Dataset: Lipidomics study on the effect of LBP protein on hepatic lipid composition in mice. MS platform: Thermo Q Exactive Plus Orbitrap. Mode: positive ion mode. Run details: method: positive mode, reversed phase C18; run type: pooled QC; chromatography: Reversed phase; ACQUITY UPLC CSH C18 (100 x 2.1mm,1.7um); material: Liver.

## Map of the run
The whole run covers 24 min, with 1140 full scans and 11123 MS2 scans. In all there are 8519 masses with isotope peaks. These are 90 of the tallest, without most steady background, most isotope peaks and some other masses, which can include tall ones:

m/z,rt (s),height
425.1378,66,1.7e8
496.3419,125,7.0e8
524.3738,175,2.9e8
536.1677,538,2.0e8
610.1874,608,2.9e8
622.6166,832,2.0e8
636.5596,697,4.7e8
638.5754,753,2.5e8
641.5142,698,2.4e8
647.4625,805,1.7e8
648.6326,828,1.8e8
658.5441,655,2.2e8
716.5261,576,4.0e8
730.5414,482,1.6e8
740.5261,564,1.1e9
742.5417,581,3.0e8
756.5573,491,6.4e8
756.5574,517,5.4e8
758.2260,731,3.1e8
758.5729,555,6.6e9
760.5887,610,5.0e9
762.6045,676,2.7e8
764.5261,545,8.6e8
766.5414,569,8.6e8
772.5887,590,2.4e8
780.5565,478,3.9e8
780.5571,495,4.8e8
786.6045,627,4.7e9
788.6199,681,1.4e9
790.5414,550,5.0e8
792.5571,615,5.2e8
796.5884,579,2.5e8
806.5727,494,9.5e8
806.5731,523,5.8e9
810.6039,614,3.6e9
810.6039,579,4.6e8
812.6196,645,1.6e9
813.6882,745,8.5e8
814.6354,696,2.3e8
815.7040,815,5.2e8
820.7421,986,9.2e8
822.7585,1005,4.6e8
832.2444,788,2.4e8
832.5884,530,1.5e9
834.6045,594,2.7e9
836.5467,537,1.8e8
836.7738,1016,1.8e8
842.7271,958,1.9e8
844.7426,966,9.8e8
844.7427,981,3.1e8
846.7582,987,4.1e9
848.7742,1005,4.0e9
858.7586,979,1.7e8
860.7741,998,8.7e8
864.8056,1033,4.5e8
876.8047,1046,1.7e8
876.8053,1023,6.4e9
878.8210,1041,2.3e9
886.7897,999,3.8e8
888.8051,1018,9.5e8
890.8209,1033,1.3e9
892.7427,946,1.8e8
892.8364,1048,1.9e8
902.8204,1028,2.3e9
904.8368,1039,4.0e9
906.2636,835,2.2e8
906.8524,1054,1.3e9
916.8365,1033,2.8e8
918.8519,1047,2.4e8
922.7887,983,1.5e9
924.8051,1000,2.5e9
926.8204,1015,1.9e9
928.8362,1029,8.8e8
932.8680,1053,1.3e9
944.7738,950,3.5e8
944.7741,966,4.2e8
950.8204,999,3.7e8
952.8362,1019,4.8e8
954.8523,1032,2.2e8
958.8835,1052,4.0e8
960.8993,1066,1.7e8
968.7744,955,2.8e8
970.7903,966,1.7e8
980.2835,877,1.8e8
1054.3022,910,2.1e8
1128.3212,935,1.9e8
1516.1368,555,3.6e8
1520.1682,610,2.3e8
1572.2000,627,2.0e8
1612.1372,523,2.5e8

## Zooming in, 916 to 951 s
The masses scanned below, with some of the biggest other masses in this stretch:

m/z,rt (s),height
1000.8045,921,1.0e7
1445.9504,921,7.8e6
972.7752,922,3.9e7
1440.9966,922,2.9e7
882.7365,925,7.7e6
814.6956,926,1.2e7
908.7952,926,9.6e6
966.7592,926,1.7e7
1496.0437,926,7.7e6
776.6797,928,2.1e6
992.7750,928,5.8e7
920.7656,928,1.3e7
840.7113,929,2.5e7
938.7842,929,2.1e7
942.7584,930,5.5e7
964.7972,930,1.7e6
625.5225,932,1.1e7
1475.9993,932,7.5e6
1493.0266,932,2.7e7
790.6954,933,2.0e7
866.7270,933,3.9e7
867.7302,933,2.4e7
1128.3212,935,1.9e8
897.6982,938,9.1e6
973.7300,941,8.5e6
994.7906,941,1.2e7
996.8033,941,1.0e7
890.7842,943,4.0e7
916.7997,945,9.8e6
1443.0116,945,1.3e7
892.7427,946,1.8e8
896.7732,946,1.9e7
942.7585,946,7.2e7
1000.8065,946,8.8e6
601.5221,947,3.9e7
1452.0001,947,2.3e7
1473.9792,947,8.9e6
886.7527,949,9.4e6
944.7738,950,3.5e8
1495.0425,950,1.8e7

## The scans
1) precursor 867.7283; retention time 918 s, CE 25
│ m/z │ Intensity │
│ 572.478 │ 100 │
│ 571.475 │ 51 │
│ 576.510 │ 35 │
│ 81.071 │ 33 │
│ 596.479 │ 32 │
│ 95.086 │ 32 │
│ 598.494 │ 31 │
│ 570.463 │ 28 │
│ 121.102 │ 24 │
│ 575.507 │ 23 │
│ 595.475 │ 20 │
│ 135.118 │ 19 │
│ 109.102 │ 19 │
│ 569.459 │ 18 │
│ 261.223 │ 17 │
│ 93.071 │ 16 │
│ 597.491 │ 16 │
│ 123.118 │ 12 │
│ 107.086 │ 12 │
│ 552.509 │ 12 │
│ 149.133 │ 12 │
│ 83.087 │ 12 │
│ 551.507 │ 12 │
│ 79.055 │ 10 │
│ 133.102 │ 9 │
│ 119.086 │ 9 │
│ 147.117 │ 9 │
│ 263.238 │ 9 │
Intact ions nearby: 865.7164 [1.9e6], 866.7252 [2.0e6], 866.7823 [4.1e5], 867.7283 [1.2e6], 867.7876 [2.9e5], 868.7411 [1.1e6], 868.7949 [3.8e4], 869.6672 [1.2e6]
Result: Composition C55H96NO6+; not identified further. (p = 0.97) Class: Glycerolipids. The selected precursor is its M+1 isotope peak.

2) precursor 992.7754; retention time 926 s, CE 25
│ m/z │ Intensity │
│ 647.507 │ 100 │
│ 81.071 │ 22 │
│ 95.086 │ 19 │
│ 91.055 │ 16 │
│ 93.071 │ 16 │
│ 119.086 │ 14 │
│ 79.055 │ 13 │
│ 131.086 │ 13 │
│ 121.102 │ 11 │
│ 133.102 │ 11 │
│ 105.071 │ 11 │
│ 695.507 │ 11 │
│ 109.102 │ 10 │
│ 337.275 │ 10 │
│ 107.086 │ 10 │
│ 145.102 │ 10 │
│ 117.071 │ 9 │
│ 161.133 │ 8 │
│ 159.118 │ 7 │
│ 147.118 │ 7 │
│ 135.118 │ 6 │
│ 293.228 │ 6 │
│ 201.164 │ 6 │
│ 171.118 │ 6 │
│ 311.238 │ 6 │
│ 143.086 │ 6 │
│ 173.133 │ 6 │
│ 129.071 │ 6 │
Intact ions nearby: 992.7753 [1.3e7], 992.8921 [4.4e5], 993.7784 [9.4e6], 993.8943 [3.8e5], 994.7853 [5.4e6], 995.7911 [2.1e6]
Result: Composition C63H103NNaO6+; not identified further. This ion alone may not settle the call. (p = 0.96).
Peak formulas, by exact mass: 79.055 = C6H7+; 81.071 = C6H9+; 91.055 = C7H7+; 93.071 = C7H9+; 95.086 = C7H11+; 105.071 = C8H9+; 107.086 = C8H11+; 109.102 = C8H13+; 117.071 = C9H9+; 119.086 = C9H11+; 121.102 = C9H13+; 129.071 = C10H9+; 131.086 = C10H11+; 133.102 = C10H13+; 135.118 = C10H15+; 143.086 = C11H11+; 145.102 = C11H13+; 147.118 = C11H15+; 159.118 = C12H15+; 161.133 = C12H17+; 171.118 = C13H15+; 173.133 = C13H17+; 293.228 = C22H29+; 311.238 = C20H32NaO+; 337.275 = C19H38NaO3+

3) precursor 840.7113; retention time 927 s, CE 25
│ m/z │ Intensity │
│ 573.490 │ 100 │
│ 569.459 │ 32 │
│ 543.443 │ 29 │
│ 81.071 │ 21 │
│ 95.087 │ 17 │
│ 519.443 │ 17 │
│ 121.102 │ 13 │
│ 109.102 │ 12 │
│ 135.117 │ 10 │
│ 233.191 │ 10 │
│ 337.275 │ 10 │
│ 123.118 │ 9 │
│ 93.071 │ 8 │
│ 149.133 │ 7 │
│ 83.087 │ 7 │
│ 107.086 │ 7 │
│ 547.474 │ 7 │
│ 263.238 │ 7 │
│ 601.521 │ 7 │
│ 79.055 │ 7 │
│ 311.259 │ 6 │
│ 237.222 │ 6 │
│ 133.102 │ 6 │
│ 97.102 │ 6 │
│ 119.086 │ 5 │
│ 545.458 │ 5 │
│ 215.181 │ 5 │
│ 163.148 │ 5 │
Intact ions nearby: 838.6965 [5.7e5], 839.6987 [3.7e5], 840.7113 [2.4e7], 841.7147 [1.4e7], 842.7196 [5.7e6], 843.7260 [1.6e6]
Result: Lipid: TG 50:6 (C53H90O6, [M+NH4]+). Sum composition; the individual chains are not resolved.
Peak formulas, by exact mass: 79.055 = C6H7+; 81.071 = C6H9+; 83.087 = C6H11+; 93.071 = C7H9+; 95.087 = C7H11+; 97.102 = C7H13+; 107.086 = C8H11+; 109.102 = C8H13+; 119.086 = C9H11+; 121.102 = C9H13+; 123.118 = C9H15+; 133.102 = C10H13+; 135.117 = C10H15+; 149.133 = C11H17+; 215.181 = C16H23+; 233.191 = C16H25O+; 337.275 = C21H37O3+

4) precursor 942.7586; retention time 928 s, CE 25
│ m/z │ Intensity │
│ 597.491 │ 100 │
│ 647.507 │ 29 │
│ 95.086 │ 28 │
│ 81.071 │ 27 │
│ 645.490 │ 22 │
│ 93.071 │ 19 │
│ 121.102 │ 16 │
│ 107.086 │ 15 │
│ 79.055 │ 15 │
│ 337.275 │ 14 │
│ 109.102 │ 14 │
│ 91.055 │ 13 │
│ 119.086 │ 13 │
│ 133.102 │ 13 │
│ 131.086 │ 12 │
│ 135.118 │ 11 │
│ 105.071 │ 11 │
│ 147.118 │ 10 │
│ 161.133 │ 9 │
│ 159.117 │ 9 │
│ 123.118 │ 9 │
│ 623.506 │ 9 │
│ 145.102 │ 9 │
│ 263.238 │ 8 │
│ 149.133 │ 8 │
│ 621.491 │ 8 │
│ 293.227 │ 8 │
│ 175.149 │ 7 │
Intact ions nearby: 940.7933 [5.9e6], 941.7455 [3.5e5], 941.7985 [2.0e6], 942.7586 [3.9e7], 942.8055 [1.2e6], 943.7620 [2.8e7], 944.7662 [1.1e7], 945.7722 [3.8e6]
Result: triacylglycerol; TG 58:11; C61H96O6; [M+NH4]+.
Peak formulas, by exact mass: 79.055 = C6H7+; 81.071 = C6H9+; 91.055 = C7H7+; 93.071 = C7H9+; 95.086 = C7H11+; 105.071 = C8H9+; 107.086 = C8H11+; 109.102 = C8H13+; 119.086 = C9H11+; 121.102 = C9H13+; 123.118 = C9H15+; 131.086 = C10H11+; 133.102 = C10H13+; 135.118 = C10H15+; 145.102 = C11H13+; 147.118 = C11H15+; 149.133 = C11H17+; 159.117 = C12H15+; 161.133 = C12H17+; 263.238 = C18H31O+; 597.491 = C39H65O4+; 621.491 = C41H65O4+; 623.506 = C41H67O4+; 647.507 = C43H67O4+

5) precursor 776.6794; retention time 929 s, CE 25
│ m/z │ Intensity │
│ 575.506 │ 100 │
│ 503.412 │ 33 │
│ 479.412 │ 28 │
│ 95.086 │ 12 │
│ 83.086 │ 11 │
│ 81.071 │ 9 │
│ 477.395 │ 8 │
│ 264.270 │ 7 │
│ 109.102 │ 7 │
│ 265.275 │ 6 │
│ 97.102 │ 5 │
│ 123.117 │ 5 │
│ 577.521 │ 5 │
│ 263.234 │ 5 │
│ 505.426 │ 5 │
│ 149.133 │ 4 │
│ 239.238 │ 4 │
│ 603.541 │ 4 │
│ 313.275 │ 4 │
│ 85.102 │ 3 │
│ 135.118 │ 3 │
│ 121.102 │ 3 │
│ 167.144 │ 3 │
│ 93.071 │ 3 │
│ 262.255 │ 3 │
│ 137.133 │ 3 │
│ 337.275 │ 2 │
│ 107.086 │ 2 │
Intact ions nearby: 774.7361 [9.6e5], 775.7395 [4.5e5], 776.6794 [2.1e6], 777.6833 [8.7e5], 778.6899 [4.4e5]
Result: Level 3: TG 45:3 | C48H86O6 | [M+NH4]+.
Peak formulas, by exact mass: 81.071 = C6H9+; 83.086 = C6H11+; 95.086 = C7H11+; 97.102 = C7H13+; 109.102 = C8H13+; 123.117 = C9H15+; 149.133 = C11H17+; 239.238 = C16H31O+; 264.270 = C18H34N+; 479.412 = C30H55O4+; 503.412 = C32H55O4+; 603.541 = C39H71O4+ loss of C9H19NO2

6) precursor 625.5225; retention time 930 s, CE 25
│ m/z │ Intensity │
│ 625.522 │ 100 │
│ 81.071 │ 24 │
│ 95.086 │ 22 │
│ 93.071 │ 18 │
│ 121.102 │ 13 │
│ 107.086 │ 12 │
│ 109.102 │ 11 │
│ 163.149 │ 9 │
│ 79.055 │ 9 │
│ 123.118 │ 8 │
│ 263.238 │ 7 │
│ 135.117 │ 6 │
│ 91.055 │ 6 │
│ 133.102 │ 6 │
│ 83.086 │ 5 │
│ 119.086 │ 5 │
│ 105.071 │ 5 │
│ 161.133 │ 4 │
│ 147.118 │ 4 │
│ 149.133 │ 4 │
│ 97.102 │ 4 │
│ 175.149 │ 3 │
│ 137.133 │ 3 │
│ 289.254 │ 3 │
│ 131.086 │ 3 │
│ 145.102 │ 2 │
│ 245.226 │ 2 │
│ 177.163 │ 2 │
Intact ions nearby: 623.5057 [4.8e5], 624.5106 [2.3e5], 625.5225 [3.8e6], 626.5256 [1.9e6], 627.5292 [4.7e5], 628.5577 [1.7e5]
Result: Composition C41H69O4+; not identified further. (p = 0.94). Class: Glycerolipids.
Peak formulas, by exact mass: 79.055 = C6H7+; 81.071 = C6H9+; 83.086 = C6H11+; 91.055 = C7H7+; 93.071 = C7H9+; 95.086 = C7H11+; 97.102 = C7H13+; 105.071 = C8H9+; 107.086 = C8H11+; 109.102 = C8H13+; 119.086 = C9H11+; 121.102 = C9H13+; 123.118 = C9H15+; 131.086 = C10H11+; 133.102 = C10H13+; 135.117 = C10H15+; 137.133 = C10H17+; 145.102 = C11H13+; 147.118 = C11H15+; 149.133 = C11H17+; 161.133 = C12H17+; 163.149 = C12H19+; 175.149 = C13H19+; 289.254 = C20H33O+; 625.522 = precursor

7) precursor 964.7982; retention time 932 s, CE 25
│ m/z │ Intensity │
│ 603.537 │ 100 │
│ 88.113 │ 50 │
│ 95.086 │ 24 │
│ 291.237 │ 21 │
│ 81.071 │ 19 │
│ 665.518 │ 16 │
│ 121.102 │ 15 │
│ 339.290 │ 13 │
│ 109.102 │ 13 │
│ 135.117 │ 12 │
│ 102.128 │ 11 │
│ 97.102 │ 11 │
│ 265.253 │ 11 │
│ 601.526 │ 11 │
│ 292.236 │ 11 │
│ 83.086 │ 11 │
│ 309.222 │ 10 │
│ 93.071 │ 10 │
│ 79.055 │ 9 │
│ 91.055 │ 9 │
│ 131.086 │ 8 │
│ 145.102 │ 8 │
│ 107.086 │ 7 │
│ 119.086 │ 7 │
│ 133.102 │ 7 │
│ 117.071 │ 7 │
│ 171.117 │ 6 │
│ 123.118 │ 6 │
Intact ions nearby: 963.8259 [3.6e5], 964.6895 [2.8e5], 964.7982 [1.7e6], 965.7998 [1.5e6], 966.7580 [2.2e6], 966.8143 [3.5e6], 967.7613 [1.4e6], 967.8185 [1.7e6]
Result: Precursor ion composition C61H106NO7+; no structure assigned.
Peak formulas, by exact mass: 79.055 = C6H7+; 81.071 = C6H9+; 83.086 = C6H11+; 88.113 = C5H14N+; 91.055 = C7H7+; 93.071 = C7H9+; 95.086 = C7H11+; 97.102 = C7H13+; 102.128 = C6H16N+; 107.086 = C8H11+; 109.102 = C8H13+; 117.071 = C9H9+; 119.086 = C9H11+; 121.102 = C9H13+; 123.118 = C9H15+; 131.086 = C10H11+; 133.102 = C10H13+; 135.117 = C10H15+; 145.102 = C11H13+; 171.117 = C13H15+; 601.526 = C39H69O4+; 665.518 = C43H69O5+

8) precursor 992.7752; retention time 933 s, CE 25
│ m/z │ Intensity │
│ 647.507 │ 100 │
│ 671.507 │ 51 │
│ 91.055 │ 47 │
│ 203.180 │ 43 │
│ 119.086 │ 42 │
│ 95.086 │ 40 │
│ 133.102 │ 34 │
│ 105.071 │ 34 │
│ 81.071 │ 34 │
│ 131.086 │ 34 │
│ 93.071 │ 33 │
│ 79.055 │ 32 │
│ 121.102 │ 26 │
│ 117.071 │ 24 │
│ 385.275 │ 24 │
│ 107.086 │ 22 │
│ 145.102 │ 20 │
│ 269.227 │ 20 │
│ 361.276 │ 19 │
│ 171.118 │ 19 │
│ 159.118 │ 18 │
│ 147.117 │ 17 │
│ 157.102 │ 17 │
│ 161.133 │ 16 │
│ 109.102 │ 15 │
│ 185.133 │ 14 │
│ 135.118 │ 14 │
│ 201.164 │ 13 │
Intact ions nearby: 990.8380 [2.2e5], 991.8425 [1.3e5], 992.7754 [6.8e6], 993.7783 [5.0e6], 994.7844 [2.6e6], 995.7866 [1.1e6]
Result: Lipid: TG 62:14 (C65H98O6, [M+NH4]+).
Peak formulas, by exact mass: 79.055 = C6H7+; 81.071 = C6H9+; 91.055 = C7H7+; 93.071 = C7H9+; 95.086 = C7H11+; 105.071 = C8H9+; 107.086 = C8H11+; 109.102 = C8H13+; 117.071 = C9H9+; 119.086 = C9H11+; 121.102 = C9H13+; 131.086 = C10H11+; 133.102 = C10H13+; 135.118 = C10H15+; 145.102 = C11H13+; 147.117 = C11H15+; 157.102 = C12H13+; 159.118 = C12H15+; 161.133 = C12H17+; 171.118 = C13H15+; 185.133 = C14H17+; 203.180 = C15H23+; 361.276 = C23H37O3+; 385.275 = C25H37O3+; 647.507 = C43H67O4+; 671.507 = C45H67O4+

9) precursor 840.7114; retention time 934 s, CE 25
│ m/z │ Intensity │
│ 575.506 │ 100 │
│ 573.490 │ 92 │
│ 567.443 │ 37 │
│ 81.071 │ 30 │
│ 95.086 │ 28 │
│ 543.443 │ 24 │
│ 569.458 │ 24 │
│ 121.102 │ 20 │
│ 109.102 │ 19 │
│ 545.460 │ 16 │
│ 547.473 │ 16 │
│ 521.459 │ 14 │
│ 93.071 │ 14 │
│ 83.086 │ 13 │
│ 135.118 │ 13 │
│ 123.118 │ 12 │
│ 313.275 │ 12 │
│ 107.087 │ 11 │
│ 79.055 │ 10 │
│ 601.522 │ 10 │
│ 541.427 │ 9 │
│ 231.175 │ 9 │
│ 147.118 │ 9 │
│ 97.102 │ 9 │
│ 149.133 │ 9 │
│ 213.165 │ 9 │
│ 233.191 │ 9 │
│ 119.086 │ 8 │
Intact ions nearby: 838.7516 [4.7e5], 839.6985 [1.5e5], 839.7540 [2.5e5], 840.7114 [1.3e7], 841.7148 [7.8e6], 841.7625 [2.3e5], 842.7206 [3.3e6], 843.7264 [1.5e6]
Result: [M+NH4]+ of TG 50:6, C53H90O6 (rule-based lipid annotation).
Peak formulas, by exact mass: 79.055 = C6H7+; 81.071 = C6H9+; 83.086 = C6H11+; 93.071 = C7H9+; 95.086 = C7H11+; 97.102 = C7H13+; 107.087 = C8H11+; 109.102 = C8H13+; 119.086 = C9H11+; 121.102 = C9H13+; 123.118 = C9H15+; 135.118 = C10H15+; 147.118 = C11H15+; 149.133 = C11H17+; 213.165 = C16H21+; 231.175 = C16H23O+; 233.191 = C16H25O+; 521.459 = C33H61O4+; 543.443 = C35H59O4+; 545.460 = C35H61O4+; 573.490 = C37H65O4+; 601.522 = C39H69O4+

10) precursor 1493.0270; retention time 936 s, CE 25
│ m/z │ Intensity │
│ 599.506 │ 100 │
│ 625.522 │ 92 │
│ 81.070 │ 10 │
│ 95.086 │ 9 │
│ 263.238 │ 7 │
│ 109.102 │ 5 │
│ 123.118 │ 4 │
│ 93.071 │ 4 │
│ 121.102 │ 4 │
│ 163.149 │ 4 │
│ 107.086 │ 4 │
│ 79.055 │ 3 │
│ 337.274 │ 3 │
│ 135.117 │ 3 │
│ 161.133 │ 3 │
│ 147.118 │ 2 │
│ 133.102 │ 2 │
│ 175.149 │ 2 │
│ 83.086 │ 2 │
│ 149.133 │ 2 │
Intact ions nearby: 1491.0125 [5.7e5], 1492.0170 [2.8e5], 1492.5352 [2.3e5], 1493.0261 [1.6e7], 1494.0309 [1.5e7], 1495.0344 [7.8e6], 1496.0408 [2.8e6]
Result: Best ion formula, uncertain: C83H148NO17P2+. Much of the strong signal is not assigned to this ion.

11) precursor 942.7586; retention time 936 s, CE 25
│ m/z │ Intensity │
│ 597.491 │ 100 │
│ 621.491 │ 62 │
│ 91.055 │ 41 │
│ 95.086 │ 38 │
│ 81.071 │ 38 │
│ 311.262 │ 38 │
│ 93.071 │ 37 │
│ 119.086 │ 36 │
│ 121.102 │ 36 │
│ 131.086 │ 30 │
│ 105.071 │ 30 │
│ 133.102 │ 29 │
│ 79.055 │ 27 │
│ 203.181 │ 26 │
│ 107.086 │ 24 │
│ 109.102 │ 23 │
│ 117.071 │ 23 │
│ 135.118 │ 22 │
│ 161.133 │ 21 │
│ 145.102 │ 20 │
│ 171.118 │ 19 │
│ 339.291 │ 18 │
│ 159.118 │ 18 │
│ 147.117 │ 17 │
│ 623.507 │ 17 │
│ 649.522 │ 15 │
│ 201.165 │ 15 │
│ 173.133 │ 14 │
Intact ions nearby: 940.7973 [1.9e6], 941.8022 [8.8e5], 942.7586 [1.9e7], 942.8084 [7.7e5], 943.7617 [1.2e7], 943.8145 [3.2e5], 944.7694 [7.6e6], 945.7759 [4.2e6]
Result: [M+NH4]+ of TG 58:11, C61H96O6 (rule-based lipid annotation).
Peak formulas, by exact mass: 79.055 = C6H7+; 81.071 = C6H9+; 91.055 = C7H7+; 93.071 = C7H9+; 95.086 = C7H11+; 105.071 = C8H9+; 107.086 = C8H11+; 109.102 = C8H13+; 117.071 = C9H9+; 119.086 = C9H11+; 121.102 = C9H13+; 131.086 = C10H11+; 133.102 = C10H13+; 135.118 = C10H15+; 145.102 = C11H13+; 147.117 = C11H15+; 159.118 = C12H15+; 161.133 = C12H17+; 171.118 = C13H15+; 173.133 = C13H17+; 201.165 = C15H21+; 203.181 = C15H23+; 311.262 = C19H35O3+; 339.291 = C21H39O3+; 597.491 = C39H65O4+; 621.491 = C41H65O4+; 623.507 = C41H67O4+; 649.522 = C43H69O4+

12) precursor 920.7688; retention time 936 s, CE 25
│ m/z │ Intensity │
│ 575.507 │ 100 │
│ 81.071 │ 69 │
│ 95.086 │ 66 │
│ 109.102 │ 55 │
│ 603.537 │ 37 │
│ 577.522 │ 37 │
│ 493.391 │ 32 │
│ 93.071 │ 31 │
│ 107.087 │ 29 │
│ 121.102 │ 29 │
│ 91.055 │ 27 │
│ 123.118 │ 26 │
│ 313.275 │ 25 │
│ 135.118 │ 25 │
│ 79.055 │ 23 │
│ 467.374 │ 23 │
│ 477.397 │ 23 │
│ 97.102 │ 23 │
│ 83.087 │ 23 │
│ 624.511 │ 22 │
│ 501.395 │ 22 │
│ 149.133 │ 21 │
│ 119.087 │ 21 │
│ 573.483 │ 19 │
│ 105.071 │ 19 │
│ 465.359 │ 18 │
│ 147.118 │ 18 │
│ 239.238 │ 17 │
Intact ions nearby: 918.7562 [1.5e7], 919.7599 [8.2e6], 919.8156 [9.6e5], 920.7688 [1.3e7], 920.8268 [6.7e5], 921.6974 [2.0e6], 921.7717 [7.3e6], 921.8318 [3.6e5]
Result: Best ion formula, uncertain: C59H100NO6+.

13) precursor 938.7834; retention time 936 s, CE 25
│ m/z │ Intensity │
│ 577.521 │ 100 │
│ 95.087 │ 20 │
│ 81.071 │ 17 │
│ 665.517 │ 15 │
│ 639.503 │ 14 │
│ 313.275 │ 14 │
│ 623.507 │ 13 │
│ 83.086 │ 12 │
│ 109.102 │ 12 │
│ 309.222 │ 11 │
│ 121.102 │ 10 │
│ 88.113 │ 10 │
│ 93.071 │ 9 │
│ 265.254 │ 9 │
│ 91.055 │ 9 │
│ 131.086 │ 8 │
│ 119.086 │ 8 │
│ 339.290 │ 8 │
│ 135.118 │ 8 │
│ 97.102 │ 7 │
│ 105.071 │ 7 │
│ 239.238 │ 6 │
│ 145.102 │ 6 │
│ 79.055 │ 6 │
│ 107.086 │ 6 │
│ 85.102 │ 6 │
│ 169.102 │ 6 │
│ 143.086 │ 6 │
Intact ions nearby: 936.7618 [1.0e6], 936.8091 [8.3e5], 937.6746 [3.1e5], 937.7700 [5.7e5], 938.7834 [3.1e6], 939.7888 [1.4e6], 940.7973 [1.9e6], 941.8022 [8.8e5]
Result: Precursor ion composition C59H104NO7+; no structure assigned.
Peak formulas, by exact mass: 79.055 = C6H7+; 81.071 = C6H9+; 83.086 = C6H11+; 85.102 = C6H13+; 88.113 = C5H14N+; 91.055 = C7H7+; 93.071 = C7H9+; 95.087 = C7H11+; 97.102 = C7H13+; 105.071 = C8H9+; 107.086 = C8H11+; 109.102 = C8H13+; 119.086 = C9H11+; 121.102 = C9H13+; 131.086 = C10H11+; 135.118 = C10H15+; 143.086 = C11H11+; 145.102 = C11H13+; 169.102 = C13H13+; 265.254 = C18H33O+; 623.507 = C41H67O4+; 639.503 = C41H67O5+; 665.517 = C43H69O5+

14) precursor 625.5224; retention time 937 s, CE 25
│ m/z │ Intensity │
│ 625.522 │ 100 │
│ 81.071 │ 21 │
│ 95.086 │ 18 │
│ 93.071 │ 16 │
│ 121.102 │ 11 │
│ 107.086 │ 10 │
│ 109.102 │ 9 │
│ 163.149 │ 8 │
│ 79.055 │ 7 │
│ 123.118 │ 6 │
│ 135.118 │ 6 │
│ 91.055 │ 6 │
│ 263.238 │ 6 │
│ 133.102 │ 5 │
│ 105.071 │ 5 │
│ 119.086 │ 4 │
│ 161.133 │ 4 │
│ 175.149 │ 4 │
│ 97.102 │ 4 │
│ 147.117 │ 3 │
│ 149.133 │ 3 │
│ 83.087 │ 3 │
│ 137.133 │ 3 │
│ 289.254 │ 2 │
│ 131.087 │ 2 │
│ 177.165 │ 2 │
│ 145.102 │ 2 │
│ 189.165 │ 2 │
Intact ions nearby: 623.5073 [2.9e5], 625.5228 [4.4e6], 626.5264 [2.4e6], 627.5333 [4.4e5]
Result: Composition C41H69O4+; not identified further. (p = 0.94). Class: Glycerolipids.
Peak formulas, by exact mass: 79.055 = C6H7+; 81.071 = C6H9+; 83.087 = C6H11+; 91.055 = C7H7+; 93.071 = C7H9+; 95.086 = C7H11+; 97.102 = C7H13+; 105.071 = C8H9+; 107.086 = C8H11+; 109.102 = C8H13+; 119.086 = C9H11+; 121.102 = C9H13+; 123.118 = C9H15+; 131.087 = C10H11+; 133.102 = C10H13+; 135.118 = C10H15+; 137.133 = C10H17+; 145.102 = C11H13+; 147.117 = C11H15+; 149.133 = C11H17+; 163.149 = C12H19+; 177.165 = C13H21+; 189.165 = C14H21+; 289.254 = C20H33O+; 625.522 = precursor

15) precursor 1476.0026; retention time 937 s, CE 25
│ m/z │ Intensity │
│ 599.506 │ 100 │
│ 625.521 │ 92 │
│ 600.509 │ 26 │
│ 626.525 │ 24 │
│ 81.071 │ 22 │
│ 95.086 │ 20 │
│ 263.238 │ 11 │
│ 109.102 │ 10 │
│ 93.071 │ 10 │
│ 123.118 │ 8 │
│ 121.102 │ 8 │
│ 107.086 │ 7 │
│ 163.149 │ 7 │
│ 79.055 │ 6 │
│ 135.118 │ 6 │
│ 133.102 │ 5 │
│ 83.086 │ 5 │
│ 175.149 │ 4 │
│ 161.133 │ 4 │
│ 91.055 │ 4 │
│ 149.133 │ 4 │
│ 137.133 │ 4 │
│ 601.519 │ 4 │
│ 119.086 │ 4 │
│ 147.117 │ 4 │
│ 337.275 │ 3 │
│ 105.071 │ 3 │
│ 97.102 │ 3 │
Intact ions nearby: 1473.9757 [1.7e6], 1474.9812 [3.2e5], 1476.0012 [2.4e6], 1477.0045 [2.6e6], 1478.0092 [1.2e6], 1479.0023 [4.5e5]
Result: Best ion formula, uncertain: C83H145O17P2+. Much of the strong signal is not assigned to this ion.

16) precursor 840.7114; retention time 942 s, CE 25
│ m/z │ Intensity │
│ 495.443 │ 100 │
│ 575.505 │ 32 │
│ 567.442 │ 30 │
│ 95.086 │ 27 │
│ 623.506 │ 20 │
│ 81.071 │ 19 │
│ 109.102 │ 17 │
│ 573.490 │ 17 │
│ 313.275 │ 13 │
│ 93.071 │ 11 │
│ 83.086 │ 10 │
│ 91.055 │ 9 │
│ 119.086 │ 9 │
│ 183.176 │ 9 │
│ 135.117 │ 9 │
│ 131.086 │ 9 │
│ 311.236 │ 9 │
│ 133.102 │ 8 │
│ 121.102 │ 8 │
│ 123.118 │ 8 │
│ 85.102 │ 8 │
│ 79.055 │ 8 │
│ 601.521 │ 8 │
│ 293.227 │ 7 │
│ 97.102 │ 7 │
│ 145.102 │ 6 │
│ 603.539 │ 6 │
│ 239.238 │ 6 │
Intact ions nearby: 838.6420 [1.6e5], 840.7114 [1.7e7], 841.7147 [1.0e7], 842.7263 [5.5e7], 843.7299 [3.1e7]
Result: Lipid: TG 50:6 (C53H90O6, [M+NH4]+).
Peak formulas, by exact mass: 79.055 = C6H7+; 81.071 = C6H9+; 83.086 = C6H11+; 85.102 = C6H13+; 91.055 = C7H7+; 93.071 = C7H9+; 95.086 = C7H11+; 97.102 = C7H13+; 109.102 = C8H13+; 119.086 = C9H11+; 121.102 = C9H13+; 123.118 = C9H15+; 131.086 = C10H11+; 133.102 = C10H13+; 135.117 = C10H15+; 145.102 = C11H13+; 183.176 = C12H23O+; 239.238 = C16H31O+; 313.275 = C19H37O3+; 603.539 = C39H71O4+

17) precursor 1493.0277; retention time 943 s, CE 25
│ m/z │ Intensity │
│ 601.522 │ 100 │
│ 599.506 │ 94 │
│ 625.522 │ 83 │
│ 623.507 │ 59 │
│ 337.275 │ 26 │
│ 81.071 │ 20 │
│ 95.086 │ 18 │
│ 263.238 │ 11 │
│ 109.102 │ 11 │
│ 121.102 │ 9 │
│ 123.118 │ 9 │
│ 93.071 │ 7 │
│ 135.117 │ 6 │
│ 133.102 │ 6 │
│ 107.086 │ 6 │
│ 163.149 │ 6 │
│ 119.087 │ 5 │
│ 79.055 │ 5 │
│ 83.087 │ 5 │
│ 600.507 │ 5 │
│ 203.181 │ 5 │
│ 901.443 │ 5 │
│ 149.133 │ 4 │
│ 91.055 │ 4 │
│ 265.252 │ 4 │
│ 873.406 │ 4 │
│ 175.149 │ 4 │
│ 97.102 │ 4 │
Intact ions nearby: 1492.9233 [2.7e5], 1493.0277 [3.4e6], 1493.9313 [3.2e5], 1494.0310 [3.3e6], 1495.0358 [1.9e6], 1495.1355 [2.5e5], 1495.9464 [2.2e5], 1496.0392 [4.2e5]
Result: Best ion formula, uncertain: C83H148NO17P2+. Much of the strong signal is not assigned to this ion.

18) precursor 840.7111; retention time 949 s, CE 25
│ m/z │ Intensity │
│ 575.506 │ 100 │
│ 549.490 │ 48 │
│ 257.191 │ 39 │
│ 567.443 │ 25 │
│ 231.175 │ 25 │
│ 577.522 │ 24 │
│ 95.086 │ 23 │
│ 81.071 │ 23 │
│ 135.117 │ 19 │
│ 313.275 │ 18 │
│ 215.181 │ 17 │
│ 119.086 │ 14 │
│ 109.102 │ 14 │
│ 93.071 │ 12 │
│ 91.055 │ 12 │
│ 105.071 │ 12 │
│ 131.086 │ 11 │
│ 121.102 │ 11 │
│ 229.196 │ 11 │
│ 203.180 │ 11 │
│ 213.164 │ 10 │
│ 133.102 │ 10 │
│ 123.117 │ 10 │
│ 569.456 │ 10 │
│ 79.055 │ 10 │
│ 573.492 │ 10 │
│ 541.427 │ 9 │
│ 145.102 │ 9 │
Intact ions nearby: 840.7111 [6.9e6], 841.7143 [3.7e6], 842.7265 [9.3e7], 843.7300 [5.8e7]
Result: triacylglycerol; TG 50:6; C53H90O6; [M+NH4]+.
Peak formulas, by exact mass: 79.055 = C6H7+; 81.071 = C6H9+; 91.055 = C7H7+; 93.071 = C7H9+; 95.086 = C7H11+; 105.071 = C8H9+; 109.102 = C8H13+; 119.086 = C9H11+; 121.102 = C9H13+; 123.117 = C9H15+; 131.086 = C10H11+; 133.102 = C10H13+; 135.117 = C10H15+; 145.102 = C11H13+; 203.180 = C15H23+; 215.181 = C16H23+; 231.175 = C16H23O+; 573.492 = C37H65O4+; 577.522 = C37H69O4+

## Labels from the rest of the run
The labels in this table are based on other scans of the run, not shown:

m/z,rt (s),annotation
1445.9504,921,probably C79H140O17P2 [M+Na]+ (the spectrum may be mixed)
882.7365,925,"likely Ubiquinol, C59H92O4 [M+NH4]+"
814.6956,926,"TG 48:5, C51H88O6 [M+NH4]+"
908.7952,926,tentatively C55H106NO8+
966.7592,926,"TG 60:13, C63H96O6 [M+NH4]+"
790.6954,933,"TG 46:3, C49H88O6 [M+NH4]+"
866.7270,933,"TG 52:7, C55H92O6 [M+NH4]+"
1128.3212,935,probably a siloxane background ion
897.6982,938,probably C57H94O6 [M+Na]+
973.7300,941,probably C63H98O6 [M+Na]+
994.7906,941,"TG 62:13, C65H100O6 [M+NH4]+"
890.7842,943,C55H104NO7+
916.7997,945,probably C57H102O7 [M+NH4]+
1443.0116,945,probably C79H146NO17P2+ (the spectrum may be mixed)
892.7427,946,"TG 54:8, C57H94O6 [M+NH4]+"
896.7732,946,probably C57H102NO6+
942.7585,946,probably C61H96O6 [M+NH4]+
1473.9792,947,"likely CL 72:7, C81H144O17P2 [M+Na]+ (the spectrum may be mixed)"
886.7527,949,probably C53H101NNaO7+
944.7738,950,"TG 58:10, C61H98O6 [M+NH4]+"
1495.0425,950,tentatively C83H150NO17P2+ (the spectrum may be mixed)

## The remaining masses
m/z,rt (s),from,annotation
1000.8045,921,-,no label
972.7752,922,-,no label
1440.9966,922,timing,probably [M+NH4]+ of the molecule that gives 1445.9504 (C79H140O17P2)
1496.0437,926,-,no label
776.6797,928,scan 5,"TG 45:3, C48H86O6 [M+NH4]+"
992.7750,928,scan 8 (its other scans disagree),"TG 62:14, C65H98O6 [M+NH4]+"
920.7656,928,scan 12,perhaps an isotope peak of C59H100NO6+
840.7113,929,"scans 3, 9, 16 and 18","TG 50:6, C53H90O6 [M+NH4]+"
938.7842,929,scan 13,C59H104NO7+
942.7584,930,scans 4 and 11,"TG 58:11, C61H96O6 [M+NH4]+"
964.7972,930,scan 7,C61H106NO7+
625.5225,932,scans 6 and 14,C41H69O4+
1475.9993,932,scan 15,tentatively C83H145O17P2+ (the spectrum may be mixed)
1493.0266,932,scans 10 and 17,tentatively C83H148NO17P2+ (the spectrum may be mixed)
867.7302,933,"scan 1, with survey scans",probably an isotope peak of 866.7270
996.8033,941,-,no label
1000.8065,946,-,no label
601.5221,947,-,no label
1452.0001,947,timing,probably [M+H]+ of the molecule that gives 1473.9792 (likely CL 72:7)

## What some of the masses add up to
- At 921 s, 2 masses probably come from one molecule, C79H140O17P2: 1445.9504 [M+Na]+ and 1440.9966 [M+NH4]+.
- At 947 s, 2 masses probably come from one molecule, likely CL 72:7 (C81H144O17P2): 1473.9792 [M+Na]+ and 1452.0001 [M+H]+.